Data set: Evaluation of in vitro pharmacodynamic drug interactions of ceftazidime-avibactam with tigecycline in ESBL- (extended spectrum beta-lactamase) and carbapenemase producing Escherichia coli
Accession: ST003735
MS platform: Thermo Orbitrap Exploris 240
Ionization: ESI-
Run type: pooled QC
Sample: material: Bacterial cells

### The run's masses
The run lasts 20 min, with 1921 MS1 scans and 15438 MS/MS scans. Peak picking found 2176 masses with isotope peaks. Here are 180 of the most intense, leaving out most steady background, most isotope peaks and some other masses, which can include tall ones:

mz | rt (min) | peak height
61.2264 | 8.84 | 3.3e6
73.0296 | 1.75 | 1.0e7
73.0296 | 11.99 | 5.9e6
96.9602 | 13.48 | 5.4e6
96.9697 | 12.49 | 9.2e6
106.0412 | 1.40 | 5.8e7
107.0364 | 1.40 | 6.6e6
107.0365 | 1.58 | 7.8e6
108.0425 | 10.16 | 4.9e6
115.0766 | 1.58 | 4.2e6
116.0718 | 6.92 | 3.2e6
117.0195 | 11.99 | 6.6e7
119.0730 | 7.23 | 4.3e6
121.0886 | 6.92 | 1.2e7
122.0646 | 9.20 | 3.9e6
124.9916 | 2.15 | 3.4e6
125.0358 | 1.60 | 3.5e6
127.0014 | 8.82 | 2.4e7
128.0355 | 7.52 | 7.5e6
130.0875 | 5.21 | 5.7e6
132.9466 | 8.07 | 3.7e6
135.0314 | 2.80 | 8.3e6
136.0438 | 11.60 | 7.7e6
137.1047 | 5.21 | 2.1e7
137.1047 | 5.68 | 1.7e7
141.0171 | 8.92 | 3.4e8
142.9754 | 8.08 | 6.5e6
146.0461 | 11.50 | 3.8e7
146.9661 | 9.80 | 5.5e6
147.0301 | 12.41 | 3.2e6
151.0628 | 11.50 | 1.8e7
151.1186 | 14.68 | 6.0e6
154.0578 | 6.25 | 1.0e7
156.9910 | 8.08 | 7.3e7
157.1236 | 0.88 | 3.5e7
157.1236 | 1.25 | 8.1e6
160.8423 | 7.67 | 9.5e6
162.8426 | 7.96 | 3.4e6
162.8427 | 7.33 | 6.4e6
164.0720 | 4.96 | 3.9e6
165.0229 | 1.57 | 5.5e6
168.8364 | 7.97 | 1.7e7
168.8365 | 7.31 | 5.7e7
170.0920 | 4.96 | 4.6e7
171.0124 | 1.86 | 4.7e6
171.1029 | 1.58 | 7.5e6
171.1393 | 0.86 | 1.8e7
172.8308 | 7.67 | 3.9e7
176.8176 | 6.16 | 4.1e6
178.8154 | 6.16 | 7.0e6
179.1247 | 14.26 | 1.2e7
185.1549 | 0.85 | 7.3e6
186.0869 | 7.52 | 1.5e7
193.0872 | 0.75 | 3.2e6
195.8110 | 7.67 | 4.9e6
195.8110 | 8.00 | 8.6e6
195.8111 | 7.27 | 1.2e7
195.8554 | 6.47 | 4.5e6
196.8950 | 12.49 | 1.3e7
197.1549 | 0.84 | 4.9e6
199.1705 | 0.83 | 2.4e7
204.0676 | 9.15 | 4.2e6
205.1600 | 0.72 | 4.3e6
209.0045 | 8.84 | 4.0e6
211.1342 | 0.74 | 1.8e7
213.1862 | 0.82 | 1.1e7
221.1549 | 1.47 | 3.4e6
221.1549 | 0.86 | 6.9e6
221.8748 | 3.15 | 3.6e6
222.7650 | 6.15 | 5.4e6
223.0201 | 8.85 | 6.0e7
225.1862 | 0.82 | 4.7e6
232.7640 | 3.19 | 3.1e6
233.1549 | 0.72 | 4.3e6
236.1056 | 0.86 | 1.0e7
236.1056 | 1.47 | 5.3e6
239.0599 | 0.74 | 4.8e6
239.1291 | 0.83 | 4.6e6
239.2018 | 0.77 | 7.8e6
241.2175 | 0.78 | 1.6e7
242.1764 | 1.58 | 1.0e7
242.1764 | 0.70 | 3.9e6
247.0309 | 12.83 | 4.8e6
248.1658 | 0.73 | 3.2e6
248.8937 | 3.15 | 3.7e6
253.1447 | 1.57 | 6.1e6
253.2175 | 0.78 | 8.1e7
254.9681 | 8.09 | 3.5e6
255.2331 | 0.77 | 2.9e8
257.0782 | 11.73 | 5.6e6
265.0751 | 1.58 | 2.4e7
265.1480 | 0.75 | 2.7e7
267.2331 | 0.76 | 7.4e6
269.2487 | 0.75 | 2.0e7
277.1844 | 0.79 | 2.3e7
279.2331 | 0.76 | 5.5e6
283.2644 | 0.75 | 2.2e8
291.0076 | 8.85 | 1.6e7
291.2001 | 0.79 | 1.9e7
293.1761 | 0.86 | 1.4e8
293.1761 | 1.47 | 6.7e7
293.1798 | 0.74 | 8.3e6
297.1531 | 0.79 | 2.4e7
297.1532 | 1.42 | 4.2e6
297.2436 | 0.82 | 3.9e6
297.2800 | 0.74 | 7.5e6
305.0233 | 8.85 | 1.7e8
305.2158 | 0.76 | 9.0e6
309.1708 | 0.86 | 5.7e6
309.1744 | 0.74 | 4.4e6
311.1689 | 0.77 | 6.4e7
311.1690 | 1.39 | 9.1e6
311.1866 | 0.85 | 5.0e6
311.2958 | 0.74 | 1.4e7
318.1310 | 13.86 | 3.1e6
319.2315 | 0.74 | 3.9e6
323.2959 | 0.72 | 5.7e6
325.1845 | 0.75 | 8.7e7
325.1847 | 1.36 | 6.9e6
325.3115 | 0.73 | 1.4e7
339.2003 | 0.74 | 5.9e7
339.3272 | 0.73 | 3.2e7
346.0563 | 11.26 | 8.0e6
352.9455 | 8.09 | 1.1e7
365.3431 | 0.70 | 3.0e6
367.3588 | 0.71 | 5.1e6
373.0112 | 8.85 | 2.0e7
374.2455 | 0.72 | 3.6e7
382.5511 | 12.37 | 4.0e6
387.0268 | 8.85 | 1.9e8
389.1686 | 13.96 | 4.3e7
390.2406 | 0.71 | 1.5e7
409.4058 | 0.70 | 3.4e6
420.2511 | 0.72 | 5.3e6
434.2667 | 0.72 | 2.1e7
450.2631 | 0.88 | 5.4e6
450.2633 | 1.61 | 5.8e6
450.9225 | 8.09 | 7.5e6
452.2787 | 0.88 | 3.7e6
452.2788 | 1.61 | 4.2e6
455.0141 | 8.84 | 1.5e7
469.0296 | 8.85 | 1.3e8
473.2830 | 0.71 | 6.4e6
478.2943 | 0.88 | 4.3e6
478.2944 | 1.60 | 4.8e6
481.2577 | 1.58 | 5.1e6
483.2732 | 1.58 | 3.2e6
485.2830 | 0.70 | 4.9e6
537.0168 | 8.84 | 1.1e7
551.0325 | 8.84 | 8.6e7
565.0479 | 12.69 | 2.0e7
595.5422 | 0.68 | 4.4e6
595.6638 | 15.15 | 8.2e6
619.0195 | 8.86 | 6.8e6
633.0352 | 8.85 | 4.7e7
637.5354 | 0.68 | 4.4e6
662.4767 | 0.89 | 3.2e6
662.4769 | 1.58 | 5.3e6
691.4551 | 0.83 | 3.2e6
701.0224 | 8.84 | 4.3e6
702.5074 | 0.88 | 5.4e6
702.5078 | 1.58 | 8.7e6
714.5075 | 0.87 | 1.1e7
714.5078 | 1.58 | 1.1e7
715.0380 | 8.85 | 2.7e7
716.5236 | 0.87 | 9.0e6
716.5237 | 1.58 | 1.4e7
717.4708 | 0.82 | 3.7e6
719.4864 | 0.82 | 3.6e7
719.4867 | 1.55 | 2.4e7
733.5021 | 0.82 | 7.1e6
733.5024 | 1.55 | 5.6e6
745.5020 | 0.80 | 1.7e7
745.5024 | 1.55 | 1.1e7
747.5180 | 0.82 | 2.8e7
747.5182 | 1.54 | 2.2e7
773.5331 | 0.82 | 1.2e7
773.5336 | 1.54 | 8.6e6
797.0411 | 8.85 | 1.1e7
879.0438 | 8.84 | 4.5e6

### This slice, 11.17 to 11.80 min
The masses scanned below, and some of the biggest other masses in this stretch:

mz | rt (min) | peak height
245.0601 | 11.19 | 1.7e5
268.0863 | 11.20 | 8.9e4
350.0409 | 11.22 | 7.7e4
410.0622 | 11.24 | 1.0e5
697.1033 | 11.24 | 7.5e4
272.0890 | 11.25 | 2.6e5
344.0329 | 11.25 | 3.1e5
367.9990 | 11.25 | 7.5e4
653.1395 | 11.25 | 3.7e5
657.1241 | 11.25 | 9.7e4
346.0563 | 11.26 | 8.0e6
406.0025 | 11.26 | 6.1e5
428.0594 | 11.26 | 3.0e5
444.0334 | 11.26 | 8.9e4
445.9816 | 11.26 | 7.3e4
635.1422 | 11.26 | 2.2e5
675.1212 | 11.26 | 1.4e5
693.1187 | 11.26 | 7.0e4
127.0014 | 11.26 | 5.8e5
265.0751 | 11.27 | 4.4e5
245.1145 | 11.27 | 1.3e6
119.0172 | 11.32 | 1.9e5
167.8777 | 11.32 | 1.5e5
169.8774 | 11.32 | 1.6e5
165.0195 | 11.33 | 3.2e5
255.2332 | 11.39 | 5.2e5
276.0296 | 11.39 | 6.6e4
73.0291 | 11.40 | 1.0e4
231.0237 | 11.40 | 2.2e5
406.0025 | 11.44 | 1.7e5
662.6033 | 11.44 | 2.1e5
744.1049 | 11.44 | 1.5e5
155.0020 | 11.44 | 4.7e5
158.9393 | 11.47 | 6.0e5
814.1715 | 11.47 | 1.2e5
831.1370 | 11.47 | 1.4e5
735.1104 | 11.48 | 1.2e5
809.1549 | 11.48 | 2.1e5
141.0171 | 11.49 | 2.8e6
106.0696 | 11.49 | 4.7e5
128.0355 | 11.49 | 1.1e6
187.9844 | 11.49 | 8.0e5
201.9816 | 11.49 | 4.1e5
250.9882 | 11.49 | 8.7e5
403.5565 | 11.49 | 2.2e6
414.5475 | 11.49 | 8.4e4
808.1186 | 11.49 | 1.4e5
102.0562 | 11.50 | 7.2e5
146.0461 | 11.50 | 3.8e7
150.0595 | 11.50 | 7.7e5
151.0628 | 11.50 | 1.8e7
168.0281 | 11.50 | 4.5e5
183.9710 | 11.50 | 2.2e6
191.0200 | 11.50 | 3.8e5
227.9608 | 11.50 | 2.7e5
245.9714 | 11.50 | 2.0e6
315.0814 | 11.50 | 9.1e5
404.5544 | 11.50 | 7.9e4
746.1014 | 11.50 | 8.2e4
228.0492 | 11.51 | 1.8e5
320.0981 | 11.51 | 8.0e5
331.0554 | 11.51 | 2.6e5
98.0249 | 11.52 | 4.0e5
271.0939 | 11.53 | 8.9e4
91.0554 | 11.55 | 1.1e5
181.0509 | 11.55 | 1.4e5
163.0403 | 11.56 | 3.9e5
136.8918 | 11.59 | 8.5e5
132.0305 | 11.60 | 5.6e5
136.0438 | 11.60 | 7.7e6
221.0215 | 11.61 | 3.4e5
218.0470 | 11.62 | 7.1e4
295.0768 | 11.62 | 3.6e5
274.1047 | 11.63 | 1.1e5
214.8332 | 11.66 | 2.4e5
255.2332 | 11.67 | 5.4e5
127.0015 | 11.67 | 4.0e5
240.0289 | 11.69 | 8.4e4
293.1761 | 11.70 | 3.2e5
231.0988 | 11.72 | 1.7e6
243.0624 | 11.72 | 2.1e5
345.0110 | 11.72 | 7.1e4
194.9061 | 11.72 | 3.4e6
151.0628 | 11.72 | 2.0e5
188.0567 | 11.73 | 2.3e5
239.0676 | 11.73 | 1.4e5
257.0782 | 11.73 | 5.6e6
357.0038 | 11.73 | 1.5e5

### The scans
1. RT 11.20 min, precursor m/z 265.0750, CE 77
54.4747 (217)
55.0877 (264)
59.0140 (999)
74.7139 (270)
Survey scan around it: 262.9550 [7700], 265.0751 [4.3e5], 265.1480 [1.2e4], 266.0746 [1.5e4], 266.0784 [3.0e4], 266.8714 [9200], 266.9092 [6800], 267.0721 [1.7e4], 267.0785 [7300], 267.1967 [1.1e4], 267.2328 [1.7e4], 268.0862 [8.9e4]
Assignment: The ion is C10H17O6S-. A better scan would help confirm this. Confidence 0.91.
Peak formulas, by exact mass: 59.0140 C2H3O2-

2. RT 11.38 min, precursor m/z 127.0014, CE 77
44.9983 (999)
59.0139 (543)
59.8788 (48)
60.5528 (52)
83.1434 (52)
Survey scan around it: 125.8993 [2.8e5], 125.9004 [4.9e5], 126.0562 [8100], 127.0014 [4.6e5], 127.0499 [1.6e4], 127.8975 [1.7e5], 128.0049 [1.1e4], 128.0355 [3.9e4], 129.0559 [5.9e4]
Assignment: Likely salt cluster ion: C3H4O4Na-. Confidence 0.97.

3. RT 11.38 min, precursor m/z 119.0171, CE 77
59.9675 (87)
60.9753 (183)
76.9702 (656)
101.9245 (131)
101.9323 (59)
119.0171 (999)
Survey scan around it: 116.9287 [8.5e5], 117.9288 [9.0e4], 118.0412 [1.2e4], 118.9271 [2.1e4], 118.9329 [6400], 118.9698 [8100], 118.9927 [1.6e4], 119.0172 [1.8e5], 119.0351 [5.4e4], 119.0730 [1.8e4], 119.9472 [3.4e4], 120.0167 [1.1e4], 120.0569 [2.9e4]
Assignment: Ion formula probably C4H7O2S-. Confidence 0.51. Class: Sulfonyls.
Peak formulas, by exact mass: 60.9753 CHOS-; 76.9702 CHO2S-; 119.0171 C4H7O2S- precursor

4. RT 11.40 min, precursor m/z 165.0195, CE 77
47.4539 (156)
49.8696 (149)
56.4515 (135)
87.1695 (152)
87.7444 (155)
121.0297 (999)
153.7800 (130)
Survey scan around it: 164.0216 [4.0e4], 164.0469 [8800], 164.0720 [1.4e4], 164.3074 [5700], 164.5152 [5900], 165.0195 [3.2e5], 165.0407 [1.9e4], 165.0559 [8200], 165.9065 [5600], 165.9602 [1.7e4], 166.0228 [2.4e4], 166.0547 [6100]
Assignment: C8H5O4-; most likely C8H6O4 as [M-H]-. No structure assigned. A better scan would help confirm this. Confidence 0.90.
Peak formulas, by exact mass: 121.0297 C7H5O2-

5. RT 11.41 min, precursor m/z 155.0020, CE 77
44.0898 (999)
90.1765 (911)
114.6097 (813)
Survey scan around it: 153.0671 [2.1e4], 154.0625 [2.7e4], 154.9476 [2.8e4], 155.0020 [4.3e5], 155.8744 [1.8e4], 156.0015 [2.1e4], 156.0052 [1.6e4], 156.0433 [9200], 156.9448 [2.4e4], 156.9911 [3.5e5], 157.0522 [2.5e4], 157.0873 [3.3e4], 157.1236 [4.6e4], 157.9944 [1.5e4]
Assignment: Ion formula probably C3H7O5S-. A better scan would help confirm this. Much of the strong signal is not assigned to this ion.

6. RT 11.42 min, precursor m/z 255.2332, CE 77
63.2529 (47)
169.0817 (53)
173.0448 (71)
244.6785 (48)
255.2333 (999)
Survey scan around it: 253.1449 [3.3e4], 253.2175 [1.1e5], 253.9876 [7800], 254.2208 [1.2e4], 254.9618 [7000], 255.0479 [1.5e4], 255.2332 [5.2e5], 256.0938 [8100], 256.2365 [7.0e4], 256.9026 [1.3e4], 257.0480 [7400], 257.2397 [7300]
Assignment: The ion is C16H31O2-. A better scan would help confirm this.

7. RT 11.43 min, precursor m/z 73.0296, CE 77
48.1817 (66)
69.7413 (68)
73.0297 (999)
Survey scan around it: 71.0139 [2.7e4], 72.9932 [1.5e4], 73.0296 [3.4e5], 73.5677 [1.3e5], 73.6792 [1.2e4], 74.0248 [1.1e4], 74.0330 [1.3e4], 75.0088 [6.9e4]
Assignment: The ion is C3H5O2-. A better scan would help confirm this.

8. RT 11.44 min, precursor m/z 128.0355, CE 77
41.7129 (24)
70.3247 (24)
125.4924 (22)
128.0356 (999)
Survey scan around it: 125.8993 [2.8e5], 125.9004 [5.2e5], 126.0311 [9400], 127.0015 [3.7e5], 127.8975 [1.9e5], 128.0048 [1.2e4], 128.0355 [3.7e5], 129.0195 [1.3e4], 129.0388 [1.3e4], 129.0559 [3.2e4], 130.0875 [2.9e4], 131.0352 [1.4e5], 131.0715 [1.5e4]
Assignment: Ion formula probably C5H6NO3-. A better scan would help confirm this.

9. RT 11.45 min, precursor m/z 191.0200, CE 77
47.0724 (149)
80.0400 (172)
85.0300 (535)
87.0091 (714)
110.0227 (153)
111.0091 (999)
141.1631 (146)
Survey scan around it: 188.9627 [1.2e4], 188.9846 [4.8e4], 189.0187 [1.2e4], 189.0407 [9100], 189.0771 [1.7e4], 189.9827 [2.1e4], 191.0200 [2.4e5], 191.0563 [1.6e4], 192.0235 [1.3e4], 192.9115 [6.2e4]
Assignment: [M-H]- of C6H8O7; a weak lead is Citric acid, O=C(O)CC(O)(CC(=O)O)C(=O)O or something close to it. Confidence 0.65.
Chance of each structure for C6H8O7 [M-H]-: Citric acid, O=C(O)CC(O)(CC(=O)O)C(=O)O 0.34; 2-(dioxiran-3-ylmethyl)-2-hydroxybutanedioic acid, O=C(O)CC(O)(CC1OO1)C(=O)O 0.06; 2-[(3R)-3,5,5-trihydroxy-2-oxooxolan-3-yl]acetic acid, O=C(O)CC1(O)CC(O)(O)OC1=O 0.05; not listed 0.55
Peak formulas, by exact mass: 85.0300 C4H5O2-; 87.0091 C3H3O3-; 111.0091 C5H3O3-

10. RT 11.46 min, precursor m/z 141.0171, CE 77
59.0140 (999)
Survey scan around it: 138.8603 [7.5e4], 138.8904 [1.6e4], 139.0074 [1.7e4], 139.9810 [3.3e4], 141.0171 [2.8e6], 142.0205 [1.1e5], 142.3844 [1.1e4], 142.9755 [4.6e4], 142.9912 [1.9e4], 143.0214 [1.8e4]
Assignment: Ion formula probably C4H6NaO4-. Another ion of the same compound would help confirm this. Confidence 0.86.
Peak formulas, by exact mass: 59.0140 C2H3O2-

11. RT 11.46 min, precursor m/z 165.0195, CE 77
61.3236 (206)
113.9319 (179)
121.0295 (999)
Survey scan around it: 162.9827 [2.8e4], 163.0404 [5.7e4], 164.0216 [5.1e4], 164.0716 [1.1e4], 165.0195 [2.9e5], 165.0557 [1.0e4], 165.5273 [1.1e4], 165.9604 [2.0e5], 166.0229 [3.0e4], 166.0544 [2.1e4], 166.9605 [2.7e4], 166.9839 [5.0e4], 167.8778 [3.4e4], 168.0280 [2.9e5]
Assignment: C8H5O4-; most likely C8H6O4 as [M-H]-. No structure assigned. A better scan would help confirm this. Confidence 0.88.
Peak formulas, by exact mass: 121.0295 C7H5O2-

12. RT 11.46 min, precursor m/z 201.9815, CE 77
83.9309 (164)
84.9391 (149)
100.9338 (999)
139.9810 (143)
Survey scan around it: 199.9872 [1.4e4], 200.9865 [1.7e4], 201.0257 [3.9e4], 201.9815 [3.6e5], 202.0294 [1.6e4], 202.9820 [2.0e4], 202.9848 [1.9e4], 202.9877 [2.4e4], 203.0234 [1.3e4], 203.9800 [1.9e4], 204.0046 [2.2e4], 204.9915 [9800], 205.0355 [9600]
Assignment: Reads as inorganic or metal-containing ion. Confidence 0.80.

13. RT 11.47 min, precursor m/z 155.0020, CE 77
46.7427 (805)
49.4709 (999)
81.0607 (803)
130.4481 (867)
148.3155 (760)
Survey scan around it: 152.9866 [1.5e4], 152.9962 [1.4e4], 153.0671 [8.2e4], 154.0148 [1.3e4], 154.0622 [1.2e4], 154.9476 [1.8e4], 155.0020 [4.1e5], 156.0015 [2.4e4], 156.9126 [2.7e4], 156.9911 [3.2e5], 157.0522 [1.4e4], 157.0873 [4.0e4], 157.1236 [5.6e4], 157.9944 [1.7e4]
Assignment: Ion formula probably C3H7O5S-. A better scan would help confirm this. Much of the strong signal is not assigned to this ion.

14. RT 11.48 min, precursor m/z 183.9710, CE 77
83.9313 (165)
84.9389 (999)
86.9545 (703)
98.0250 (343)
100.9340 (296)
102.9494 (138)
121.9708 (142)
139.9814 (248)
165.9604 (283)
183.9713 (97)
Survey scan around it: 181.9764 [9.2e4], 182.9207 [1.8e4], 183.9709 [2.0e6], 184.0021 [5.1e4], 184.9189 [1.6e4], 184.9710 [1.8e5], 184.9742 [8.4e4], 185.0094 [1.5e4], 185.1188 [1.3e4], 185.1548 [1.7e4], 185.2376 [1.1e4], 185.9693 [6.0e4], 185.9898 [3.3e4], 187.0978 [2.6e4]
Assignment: Reads as inorganic or metal-containing ion. Confidence 0.80.

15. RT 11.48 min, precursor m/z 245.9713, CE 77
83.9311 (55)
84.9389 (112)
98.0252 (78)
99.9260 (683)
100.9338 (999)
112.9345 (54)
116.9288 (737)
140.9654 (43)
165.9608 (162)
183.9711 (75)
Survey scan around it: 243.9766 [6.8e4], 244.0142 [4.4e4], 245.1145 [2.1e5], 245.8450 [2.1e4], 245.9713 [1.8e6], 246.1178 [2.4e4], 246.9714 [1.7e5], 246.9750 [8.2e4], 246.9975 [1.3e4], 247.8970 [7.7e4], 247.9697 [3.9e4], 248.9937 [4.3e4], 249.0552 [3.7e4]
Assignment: Reads as inorganic or metal-containing ion. Confidence 0.80.

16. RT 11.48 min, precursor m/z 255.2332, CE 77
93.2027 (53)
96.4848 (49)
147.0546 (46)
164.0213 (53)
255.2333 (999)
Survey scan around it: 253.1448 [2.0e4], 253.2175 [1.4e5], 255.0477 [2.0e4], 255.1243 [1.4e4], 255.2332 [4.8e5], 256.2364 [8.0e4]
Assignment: Ion formula probably C16H31O2-. A better scan would help confirm this.

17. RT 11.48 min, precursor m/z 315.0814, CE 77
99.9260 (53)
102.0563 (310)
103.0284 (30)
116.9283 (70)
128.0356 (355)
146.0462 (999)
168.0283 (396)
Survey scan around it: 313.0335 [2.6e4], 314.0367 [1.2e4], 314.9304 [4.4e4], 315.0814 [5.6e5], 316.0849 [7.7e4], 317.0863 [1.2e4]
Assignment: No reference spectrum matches. No formula scored well.

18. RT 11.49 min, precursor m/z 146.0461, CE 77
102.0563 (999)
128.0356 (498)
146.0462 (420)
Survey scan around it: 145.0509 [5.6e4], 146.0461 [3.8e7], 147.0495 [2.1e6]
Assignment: glutamic acid, NC(CCC(=O)O)C(=O)O; C5H9NO4, [M-H]-. No standard was run. Confidence 0.96. Class: Carboxylic acids and derivatives.
Chance of each structure for C5H9NO4 [M-H]-: glutamic acid, NC(CCC(=O)O)C(=O)O 0.96; not listed 0.04
Peak formulas, by exact mass: 102.0563 C4H8NO2-; 128.0356 C5H6NO3-; 146.0462 C5H8NO4- precursor

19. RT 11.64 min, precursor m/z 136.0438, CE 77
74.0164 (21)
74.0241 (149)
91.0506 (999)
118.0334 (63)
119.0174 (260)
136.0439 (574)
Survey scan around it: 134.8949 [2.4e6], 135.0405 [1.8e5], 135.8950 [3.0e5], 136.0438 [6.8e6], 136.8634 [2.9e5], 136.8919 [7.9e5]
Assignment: Ion formula probably C4H10NO2S-.

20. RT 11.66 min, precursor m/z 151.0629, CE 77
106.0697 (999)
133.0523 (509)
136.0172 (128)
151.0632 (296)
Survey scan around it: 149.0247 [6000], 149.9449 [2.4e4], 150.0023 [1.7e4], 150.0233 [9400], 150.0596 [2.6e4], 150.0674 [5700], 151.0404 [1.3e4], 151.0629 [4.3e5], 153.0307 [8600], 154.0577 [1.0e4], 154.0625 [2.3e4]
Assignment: Ion formula probably C6H7N4O-. A better scan would help confirm this. Much of the strong signal is not assigned to this ion.

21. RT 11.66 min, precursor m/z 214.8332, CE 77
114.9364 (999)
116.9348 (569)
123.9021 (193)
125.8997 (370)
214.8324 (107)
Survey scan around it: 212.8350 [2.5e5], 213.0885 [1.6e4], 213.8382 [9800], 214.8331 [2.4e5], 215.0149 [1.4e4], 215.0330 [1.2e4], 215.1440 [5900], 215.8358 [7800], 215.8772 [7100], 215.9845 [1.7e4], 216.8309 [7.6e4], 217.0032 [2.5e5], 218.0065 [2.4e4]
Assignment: Reads as inorganic or metal-containing ion. Confidence 0.80.

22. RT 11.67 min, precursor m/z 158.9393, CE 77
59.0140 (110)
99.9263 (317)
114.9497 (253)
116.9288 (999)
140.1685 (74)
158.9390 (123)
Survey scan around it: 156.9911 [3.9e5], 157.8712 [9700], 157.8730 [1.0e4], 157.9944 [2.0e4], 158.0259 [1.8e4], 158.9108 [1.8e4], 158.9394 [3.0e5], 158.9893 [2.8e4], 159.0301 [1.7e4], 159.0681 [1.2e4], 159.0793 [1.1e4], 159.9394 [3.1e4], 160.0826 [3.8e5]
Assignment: Reads as inorganic or metal-containing ion. Confidence 0.80.

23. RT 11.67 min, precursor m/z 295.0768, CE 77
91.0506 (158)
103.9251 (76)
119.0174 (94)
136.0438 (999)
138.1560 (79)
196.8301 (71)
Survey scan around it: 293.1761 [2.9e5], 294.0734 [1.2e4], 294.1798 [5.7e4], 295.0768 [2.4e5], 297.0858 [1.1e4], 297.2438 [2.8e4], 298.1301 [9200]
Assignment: Comes out with scan 19, and together they fit one molecule, C4H11NO2S, as [M-H]- there and [2M+Na-2H]- here. Going by this scan only: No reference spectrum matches. Tentative formulas, best first: C13H15N2O4S-, score 0.08.

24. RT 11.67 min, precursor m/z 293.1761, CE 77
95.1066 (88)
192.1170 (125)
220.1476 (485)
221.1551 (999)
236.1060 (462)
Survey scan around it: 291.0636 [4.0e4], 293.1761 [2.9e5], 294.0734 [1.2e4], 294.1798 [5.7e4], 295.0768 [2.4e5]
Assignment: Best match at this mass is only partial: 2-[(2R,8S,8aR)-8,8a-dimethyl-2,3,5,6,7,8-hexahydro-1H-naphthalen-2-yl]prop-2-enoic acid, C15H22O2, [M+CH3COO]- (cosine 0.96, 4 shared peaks). Tentative formulas, best first: C17H25O4-, score 0.90.

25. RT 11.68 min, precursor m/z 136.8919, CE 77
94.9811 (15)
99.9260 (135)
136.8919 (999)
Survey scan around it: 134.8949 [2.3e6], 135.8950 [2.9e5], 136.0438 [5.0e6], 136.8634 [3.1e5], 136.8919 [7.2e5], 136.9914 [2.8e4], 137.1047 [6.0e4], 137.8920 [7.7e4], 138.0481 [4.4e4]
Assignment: Reads as inorganic or metal-containing ion. A better scan would help confirm this. Confidence 0.78.

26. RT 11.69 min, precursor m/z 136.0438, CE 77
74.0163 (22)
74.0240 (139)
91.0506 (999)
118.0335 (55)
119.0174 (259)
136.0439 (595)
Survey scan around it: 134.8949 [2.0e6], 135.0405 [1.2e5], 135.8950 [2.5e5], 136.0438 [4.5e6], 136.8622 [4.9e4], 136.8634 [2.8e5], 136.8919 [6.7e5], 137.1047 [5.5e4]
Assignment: Ion formula probably C4H10NO2S-.

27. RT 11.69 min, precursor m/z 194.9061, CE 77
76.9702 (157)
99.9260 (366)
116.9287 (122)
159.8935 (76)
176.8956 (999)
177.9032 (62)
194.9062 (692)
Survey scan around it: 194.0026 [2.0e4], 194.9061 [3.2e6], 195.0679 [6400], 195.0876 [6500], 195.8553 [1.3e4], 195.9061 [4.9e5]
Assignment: Reads as inorganic or metal-containing ion. Confidence 0.80.

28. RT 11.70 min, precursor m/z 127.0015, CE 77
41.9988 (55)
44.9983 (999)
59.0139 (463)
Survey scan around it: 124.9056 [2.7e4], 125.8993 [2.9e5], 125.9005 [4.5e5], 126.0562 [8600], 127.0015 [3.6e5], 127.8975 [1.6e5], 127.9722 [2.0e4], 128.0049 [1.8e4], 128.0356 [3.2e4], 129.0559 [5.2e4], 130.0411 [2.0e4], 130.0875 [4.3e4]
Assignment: Likely salt cluster ion: C3H4O4Na-. Confidence 0.97.

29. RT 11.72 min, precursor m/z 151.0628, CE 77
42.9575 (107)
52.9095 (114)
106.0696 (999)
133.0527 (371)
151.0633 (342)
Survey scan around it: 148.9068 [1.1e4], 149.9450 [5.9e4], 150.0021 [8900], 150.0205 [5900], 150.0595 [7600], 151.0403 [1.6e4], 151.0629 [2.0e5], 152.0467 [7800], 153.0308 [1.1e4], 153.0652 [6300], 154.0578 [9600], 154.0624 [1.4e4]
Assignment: Ion formula probably C6H7N4O-. A better scan would help confirm this. Much of the strong signal is not assigned to this ion.

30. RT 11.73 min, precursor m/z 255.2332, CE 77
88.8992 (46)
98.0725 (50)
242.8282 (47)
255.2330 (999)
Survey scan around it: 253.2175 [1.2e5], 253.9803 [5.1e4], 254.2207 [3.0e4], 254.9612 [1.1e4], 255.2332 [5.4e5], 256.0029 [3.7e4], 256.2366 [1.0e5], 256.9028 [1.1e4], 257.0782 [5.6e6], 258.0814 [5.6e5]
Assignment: Ion formula probably C16H31O2-.

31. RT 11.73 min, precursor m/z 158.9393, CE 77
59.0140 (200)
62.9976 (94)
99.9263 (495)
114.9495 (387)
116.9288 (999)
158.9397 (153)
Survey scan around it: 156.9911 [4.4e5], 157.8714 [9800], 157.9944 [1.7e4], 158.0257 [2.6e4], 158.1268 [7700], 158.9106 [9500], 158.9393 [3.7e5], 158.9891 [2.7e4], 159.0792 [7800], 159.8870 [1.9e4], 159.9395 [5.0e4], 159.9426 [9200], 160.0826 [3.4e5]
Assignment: Reads as inorganic or metal-containing ion. Confidence 0.80.

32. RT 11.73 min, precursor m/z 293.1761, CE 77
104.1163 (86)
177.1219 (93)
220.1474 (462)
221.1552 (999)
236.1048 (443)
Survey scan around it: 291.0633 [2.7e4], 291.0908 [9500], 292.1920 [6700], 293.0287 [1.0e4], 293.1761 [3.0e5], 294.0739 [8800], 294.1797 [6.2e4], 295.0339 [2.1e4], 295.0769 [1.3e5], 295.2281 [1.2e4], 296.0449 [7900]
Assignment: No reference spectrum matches. Tentative formulas, best first: C17H25O4-, score 0.89.

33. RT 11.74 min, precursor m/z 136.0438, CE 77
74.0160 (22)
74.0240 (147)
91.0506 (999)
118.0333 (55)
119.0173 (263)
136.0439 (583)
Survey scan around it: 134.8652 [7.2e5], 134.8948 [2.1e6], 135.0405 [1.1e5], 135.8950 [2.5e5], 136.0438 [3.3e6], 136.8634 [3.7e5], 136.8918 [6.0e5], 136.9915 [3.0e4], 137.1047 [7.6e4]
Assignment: Ion formula probably C4H10NO2S-.

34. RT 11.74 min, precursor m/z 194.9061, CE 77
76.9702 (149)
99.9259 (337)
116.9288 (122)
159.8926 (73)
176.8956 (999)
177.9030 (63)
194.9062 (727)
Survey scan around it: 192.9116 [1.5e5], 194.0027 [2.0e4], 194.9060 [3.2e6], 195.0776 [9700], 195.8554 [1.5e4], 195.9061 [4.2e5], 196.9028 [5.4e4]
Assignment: Reads as inorganic or metal-containing ion. Confidence 0.80.

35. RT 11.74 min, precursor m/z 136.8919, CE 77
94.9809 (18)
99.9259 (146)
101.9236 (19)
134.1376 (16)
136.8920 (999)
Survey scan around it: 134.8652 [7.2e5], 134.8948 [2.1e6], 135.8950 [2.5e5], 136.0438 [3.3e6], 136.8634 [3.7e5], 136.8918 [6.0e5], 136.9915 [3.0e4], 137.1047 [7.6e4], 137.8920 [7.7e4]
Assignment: Reads as inorganic or metal-containing ion. A better scan would help confirm this. Confidence 0.78.

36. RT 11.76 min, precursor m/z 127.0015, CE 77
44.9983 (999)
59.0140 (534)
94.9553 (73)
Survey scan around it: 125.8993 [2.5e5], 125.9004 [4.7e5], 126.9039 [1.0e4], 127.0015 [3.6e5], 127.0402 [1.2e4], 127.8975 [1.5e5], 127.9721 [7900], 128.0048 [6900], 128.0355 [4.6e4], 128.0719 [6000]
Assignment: Likely salt cluster ion: C3H4O4Na-. Confidence 0.97.

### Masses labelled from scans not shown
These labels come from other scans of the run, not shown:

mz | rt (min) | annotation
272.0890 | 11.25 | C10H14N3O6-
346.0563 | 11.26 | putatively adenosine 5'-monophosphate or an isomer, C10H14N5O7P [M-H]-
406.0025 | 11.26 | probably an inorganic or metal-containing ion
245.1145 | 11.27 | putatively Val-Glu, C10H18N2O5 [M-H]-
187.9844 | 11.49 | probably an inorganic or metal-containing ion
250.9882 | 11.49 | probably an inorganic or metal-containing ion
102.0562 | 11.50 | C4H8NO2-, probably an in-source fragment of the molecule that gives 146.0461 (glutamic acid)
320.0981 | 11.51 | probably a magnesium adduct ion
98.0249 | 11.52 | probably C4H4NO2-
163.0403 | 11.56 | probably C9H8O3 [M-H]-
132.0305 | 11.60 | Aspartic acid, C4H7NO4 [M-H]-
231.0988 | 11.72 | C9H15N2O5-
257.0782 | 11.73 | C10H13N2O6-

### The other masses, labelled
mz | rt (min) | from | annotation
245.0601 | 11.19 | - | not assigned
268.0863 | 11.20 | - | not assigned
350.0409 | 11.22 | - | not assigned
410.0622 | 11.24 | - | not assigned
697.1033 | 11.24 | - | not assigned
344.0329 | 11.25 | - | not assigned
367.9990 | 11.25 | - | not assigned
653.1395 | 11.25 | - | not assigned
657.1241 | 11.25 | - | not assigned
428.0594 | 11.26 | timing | probably [M-H+CH3COONa]- of the molecule that gives 346.0563 (putatively adenosine 5'-monophosphate or an isomer)
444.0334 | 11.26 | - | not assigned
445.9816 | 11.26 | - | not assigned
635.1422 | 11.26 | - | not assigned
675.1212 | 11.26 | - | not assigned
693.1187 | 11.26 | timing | probably [2M-H]- of the molecule that gives 346.0563 (putatively adenosine 5'-monophosphate or an isomer)
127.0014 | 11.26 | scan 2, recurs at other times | probably a salt cluster ion (perhaps background, or a peak's tail)
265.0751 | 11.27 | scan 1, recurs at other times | probably C10H17O6S- (perhaps background, or a peak's tail)
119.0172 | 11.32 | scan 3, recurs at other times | tentatively C4H7O2S- (perhaps background, or a peak's tail)
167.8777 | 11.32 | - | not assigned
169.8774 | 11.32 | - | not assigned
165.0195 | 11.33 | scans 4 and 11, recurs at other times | probably C8H6O4 [M-H]- (perhaps background, or a peak's tail)
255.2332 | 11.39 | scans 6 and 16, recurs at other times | probably C16H31O2- (perhaps background, or a peak's tail)
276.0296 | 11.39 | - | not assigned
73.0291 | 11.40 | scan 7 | probably C3H5O2-
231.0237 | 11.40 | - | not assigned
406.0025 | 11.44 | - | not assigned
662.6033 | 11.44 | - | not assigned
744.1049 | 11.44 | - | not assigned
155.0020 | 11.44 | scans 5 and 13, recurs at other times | tentatively C3H7O5S- (the spectrum may be mixed) (perhaps background, or a peak's tail)
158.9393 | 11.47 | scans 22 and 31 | probably an inorganic or metal-containing ion
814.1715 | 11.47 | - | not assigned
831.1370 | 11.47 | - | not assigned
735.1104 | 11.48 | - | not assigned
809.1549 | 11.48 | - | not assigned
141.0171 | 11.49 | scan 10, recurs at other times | tentatively C4H6NaO4- (perhaps background, or a peak's tail)
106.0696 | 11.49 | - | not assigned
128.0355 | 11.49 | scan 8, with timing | C5H6NO3-, probably an in-source fragment of the molecule that gives 146.0461 (glutamic acid)
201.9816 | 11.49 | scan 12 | probably an inorganic or metal-containing ion
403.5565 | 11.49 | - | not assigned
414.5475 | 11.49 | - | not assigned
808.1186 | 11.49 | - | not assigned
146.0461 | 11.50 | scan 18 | glutamic acid, C5H9NO4 [M-H]-
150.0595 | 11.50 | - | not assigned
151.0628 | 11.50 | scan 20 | tentatively C6H7N4O- (the spectrum may be mixed)
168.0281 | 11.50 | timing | probably [M+Na-2H]- of the molecule that gives 146.0461 (glutamic acid)
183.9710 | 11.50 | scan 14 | probably an inorganic or metal-containing ion
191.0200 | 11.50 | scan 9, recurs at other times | tentatively Citric acid or an isomer, C6H8O7 [M-H]- (perhaps background, or a peak's tail)
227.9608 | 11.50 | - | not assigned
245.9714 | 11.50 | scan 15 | probably an inorganic or metal-containing ion
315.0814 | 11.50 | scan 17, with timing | probably [2M+Na-2H]- of the molecule that gives 146.0461 (glutamic acid)
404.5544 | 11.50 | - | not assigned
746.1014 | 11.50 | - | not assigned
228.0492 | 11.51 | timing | probably [M-H+CH3COONa]- of the molecule that gives 146.0461 (glutamic acid)
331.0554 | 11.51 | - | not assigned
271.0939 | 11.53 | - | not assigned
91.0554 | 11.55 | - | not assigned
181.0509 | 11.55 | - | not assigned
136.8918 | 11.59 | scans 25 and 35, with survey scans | probably an isotope peak of 134.8949
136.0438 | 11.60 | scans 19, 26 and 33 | tentatively C4H10NO2S-, which with 218.0470 and 295.0768 fits [M-H]- of C4H11NO2S
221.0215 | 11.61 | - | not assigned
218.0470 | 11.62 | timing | probably [M-H+CH3COONa]- of the molecule that gives 136.0438 (tentatively C4H11NO2S)
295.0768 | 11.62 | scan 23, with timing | probably [2M+Na-2H]- of the molecule that gives 136.0438 (tentatively C4H11NO2S)
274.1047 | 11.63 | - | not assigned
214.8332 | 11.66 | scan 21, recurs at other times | probably an inorganic or metal-containing ion (perhaps background, or a peak's tail)
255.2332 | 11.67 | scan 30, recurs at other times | tentatively C16H31O2- (perhaps background, or a peak's tail)
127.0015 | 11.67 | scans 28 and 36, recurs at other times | probably a salt cluster ion (perhaps background, or a peak's tail)
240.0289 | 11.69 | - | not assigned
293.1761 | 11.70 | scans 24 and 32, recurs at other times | not assigned (perhaps background, or a peak's tail)
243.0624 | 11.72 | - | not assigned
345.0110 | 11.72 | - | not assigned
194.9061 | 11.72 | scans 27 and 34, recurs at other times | probably an inorganic or metal-containing ion (perhaps background, or a peak's tail)
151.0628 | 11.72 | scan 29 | tentatively C6H7N4O- (the spectrum may be mixed)
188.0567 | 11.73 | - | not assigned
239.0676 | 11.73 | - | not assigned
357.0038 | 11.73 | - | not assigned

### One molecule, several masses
- At 11.26 min, 3 masses probably come from one molecule, putatively adenosine 5'-monophosphate or an isomer (C10H14N5O7P): 346.0563 [M-H]-, 428.0594 [M-H+CH3COONa]- and 693.1187 [2M-H]-.
- At 11.50 min, 6 masses probably come from one molecule, glutamic acid (C5H9NO4): 146.0461 [M-H]-, 168.0281 [M+Na-2H]-, 228.0492 [M-H+CH3COONa]-, 315.0814 [2M+Na-2H]-, 102.0562 fragment and 128.0355 fragment.
- At 11.60 min, 3 masses probably come from one molecule, C4H11NO2S: 136.0438 [M-H]-, 218.0470 [M-H+CH3COONa]- and 295.0768 [2M+Na-2H]-.